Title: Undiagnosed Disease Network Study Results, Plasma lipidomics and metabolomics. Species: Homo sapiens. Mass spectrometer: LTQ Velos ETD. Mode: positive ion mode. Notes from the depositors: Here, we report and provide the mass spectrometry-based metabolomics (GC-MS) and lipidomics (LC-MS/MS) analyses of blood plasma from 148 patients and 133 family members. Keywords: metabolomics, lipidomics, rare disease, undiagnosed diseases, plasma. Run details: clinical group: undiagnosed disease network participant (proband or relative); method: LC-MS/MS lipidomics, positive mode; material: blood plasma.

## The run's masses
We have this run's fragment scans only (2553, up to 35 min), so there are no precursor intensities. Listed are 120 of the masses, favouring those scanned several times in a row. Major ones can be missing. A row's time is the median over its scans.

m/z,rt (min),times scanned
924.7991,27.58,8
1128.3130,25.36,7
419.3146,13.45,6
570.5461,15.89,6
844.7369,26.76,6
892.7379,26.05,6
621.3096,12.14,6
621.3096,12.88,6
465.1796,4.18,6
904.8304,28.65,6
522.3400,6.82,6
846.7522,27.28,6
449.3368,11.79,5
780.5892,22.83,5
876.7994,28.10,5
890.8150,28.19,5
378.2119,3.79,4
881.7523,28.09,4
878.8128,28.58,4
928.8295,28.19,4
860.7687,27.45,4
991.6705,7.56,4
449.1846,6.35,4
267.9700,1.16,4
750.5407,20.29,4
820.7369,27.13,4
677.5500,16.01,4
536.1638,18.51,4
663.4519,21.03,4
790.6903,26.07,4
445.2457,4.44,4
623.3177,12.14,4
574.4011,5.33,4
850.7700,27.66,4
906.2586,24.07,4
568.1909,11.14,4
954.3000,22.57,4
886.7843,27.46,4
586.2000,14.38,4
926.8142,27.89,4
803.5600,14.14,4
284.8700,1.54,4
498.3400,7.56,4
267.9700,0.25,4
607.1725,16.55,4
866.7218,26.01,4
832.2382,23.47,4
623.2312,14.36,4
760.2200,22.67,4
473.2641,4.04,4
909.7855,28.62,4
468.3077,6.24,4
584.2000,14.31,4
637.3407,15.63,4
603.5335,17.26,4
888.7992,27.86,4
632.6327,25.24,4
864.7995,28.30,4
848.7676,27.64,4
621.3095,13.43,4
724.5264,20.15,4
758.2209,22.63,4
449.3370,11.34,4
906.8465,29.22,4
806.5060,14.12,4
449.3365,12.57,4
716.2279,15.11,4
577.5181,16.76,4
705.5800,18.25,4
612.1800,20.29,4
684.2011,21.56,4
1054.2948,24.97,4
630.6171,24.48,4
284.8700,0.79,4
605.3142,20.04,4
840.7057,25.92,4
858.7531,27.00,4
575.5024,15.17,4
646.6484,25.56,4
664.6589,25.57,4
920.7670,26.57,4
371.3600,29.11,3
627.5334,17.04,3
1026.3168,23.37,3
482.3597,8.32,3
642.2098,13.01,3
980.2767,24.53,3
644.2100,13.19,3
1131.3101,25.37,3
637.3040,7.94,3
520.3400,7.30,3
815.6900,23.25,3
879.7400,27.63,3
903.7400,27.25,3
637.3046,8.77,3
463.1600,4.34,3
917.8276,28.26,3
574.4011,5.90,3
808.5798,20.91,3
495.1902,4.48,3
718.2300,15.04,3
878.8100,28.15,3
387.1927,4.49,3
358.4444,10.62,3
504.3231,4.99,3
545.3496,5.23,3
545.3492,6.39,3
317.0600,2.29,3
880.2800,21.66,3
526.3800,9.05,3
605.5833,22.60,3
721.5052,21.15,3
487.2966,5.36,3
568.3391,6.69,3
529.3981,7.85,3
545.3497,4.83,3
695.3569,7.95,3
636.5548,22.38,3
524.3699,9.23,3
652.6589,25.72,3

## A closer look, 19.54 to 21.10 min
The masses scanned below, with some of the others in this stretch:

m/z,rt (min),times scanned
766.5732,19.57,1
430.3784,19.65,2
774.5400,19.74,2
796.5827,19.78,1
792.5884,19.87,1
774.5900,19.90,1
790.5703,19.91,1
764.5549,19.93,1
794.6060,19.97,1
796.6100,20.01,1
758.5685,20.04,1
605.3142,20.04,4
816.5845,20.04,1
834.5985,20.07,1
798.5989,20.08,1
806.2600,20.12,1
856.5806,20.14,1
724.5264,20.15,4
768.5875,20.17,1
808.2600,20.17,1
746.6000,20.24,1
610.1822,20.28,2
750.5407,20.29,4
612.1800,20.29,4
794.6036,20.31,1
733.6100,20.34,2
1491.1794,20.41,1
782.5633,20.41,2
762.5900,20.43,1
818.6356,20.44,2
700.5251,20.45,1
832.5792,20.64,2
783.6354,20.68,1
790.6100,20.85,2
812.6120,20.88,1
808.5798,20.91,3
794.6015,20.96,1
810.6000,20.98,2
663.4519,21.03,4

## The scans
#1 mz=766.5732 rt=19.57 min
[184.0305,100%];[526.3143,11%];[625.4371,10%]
Best ion formula, uncertain: C44H81NO7P+. (p = 0.90) Likely class: Glycerophospholipids.

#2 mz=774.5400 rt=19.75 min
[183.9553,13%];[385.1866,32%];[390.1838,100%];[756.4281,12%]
Composition C45H77NO7P+; not identified further. (p = 0.97) Likely class: Glycerophospholipids. This scan alone may not settle the call.

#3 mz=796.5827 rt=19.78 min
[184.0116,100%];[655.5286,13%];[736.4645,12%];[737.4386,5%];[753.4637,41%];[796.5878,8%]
Best ion formula, uncertain: C45H83NO8P+. This scan alone may not settle the call.

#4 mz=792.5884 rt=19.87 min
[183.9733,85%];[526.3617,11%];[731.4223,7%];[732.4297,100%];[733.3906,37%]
Best ion formula, uncertain: C46H83NO7P+. Some main peaks are unassigned, so the spectrum may be mixed.

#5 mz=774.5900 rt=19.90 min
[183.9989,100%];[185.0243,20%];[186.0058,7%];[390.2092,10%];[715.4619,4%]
Best ion formula, uncertain: C46H80NO8+. This scan alone may not settle the call.

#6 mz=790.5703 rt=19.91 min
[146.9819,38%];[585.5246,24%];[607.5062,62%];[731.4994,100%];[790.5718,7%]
Ion C44H82NNaO7P+, likely [M+Na]+ of C44H82NO7P; structure open. (p = 0.75). Likely class: Glycerophospholipids.
Annotated peaks: 790.5718: C44H82NNaO7P+ (precursor) | 731.4994: C41H73NaO7P+ (loss of C3H9N) | 585.5246: C39H69O3+ | 146.9819: C2H5NaO4P+

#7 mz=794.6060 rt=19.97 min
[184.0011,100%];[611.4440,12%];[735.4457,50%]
Tentatively the lipid PC 38:3 (C46H86NO8P, [M+H-H2O]+). This scan alone may not settle the call. (p = 0.67).
Annotated peaks: 611.4440: C35H64O6P+ (loss of C11H21NO) | 184.0011: C3H7NO6P+

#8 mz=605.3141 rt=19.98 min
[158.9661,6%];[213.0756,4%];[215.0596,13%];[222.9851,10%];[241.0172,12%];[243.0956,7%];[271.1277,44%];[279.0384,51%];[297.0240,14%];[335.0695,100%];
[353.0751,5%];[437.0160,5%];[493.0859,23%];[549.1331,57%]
Composition C33H51O6P2+; not identified further. This scan alone may not settle the call.

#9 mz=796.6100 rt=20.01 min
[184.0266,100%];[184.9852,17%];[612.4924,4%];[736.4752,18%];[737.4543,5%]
Best ion formula, uncertain: C46H85NO7P+. What was isolated is the M+2 isotope of that ion.

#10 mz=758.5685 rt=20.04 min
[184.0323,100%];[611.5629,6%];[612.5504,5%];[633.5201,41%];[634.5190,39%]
Best ion formula, uncertain: C42H81NO8P+. This scan alone may not settle the call.

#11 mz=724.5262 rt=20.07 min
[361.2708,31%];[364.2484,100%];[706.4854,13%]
Best ion formula, uncertain: C41H75NO7P+. (p = 0.83). Likely class: Glycerophospholipids.
Annotated peaks: 364.2484: C21H34NO4+

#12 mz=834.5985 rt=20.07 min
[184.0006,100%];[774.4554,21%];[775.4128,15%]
Ion C48H85NO8P+, likely [M+H]+ of C48H84NO8P; structure open. (p = 0.73).
Annotated peaks: 184.0006: C3H7NO6P+

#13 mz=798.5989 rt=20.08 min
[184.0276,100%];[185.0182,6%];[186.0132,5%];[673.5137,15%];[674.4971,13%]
Best ion formula, uncertain: C45H85NO8P+. (p = 0.59).
Annotated peaks: 673.5137: C38H74O7P+ (loss of C7H11NO) | 184.0276: C8H9O3P+•

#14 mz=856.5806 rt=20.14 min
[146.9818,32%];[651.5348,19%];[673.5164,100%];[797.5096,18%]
Elutes with scan 12, and together they fit one molecule, C48H84NO8P, as [M+H]+ there and [M+Na]+ here. Tentatively the lipid PC 40:6 (C48H84NO8P, [M+Na]+). (p = 0.61).
Annotated peaks: 797.5096: C45H75NaO8P+ (loss of C3H9N) | 146.9818: C2H5NaO4P+

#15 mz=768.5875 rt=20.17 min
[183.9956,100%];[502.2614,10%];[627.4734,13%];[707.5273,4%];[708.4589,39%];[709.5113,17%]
Best ion formula, uncertain: C44H83NO7P+. This scan alone may not settle the call.

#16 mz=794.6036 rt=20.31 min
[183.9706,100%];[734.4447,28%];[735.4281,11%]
Best ion formula, uncertain: C46H85NO7P+. This ion alone may not settle the call. Some main peaks are unassigned, so the spectrum may be mixed.

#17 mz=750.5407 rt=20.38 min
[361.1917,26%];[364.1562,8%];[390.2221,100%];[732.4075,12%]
Best ion formula, uncertain: C43H77NO7P+.

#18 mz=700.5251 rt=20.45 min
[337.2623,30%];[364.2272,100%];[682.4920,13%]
Probably PE 34:1, C39H76NO8P, as [M+H-H2O]+. This scan alone may not settle the call. (p = 0.73).
Annotated peaks: 682.4920: C39H71O7P+• | 364.2272: C24H30NO2+ | 337.2623: C20H35NO3+•

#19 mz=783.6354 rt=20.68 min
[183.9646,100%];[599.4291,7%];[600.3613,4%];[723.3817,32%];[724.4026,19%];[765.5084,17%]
Best ion formula, uncertain: C45H88N2O6P+. This scan alone may not settle the call. Some main peaks are unassigned, so the spectrum may be mixed.

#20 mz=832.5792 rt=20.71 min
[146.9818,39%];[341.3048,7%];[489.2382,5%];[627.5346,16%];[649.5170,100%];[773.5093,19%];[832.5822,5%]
Tentatively the lipid PC 38:4 (C46H84NO8P, [M+Na]+). (p = 0.50).
Annotated peaks: 832.5822: C46H84NNaO8P+ (precursor) | 773.5093: C43H75NaO8P+ (loss of C3H9N) | 489.2382: C25H39NaO6P+ | 341.3048: C21H41O3+ | 146.9818: C2H5NaO4P+

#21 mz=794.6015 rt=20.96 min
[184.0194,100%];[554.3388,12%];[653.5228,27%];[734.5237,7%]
Best ion formula, uncertain: C46H85NO7P+. This scan alone may not settle the call. Some main peaks are unassigned, so the spectrum may be mixed.

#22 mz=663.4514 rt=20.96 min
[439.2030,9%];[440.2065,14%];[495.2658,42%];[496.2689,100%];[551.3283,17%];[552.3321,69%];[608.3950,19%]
Likely Tris(2,4-di-tert-butylphenyl)phosphate, CC(C)(C)c1ccc(OP(=O)(Oc2ccc(C(C)(C)C)cc2C(C)(C)C)Oc2ccc(C(C)(C)C)cc2C(C)(C)C)c(C(C)(C)C)c1 (C42H63O4P, [M+H]+).

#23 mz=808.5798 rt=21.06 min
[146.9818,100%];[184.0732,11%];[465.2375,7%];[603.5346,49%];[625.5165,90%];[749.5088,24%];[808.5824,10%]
Ion C44H84NNaO8P+, likely [M+Na]+ of C44H84NO8P; structure open. (p = 0.70). Likely class: Glycerophospholipids.
Annotated peaks: 808.5824: C44H84NNaO8P+ (precursor) | 749.5088: C41H75NaO8P+ (loss of C3H9N) | 465.2375: C23H39NaO6P+ | 146.9818: C2H5NaO4P+

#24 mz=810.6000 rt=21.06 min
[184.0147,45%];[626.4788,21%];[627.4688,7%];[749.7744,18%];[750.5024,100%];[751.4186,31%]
Best ion formula, uncertain: C46H85NO8P+. This scan alone may not settle the call. Some main peaks are unassigned, so the spectrum may be mixed.

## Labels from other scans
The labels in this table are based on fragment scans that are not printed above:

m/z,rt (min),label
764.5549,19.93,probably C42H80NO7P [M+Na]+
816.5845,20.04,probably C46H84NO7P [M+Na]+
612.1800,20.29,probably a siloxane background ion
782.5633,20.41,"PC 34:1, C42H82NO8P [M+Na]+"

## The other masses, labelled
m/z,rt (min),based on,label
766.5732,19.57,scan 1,tentatively C44H81NO7P+
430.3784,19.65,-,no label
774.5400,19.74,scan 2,probably C45H77NO7P+
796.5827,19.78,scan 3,tentatively C45H83NO8P+
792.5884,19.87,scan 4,tentatively C46H83NO7P+ (the spectrum may be mixed)
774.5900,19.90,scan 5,tentatively C46H80NO8+
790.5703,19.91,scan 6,probably C44H82NO7P [M+Na]+
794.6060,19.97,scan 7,"tentatively PC 38:3, C46H86NO8P [M+H-H2O]+"
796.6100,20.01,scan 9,perhaps an isotope peak of C46H85NO7P+
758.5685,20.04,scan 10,tentatively C42H81NO8P+
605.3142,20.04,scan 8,probably C33H51O6P2+
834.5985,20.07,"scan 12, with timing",probably [M+H]+ of the molecule that gives 856.5806 (tentatively PC 40:6)
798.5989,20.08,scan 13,tentatively C45H85NO8P+
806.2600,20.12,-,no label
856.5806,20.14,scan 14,"tentatively PC 40:6, C48H84NO8P [M+Na]+"
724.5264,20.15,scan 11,tentatively C41H75NO7P+
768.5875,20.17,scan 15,tentatively C44H83NO7P+
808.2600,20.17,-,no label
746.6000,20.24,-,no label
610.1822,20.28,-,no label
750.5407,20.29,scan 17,tentatively C43H77NO7P+
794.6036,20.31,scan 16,tentatively C46H85NO7P+ (the spectrum may be mixed)
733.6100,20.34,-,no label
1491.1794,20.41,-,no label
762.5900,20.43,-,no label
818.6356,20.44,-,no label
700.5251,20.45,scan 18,"likely PE 34:1, C39H76NO8P [M+H-H2O]+"
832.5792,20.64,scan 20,"tentatively PC 38:4, C46H84NO8P [M+Na]+"
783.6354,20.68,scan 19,tentatively C45H88N2O6P+ (the spectrum may be mixed)
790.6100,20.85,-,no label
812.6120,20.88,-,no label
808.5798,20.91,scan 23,probably C44H84NO8P [M+Na]+
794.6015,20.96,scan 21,tentatively C46H85NO7P+ (the spectrum may be mixed)
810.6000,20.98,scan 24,tentatively C46H85NO8P+ (the spectrum may be mixed)
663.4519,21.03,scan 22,"likely Tris(2,4-di-tert-butylphenyl)phosphate, C42H63O4P [M+H]+, usually a lab contaminant"

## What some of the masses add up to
- At 20.14 min, 2 masses probably come from one molecule, tentatively PC 40:6 (C48H84NO8P): 856.5806 [M+Na]+ and 834.5985 [M+H]+.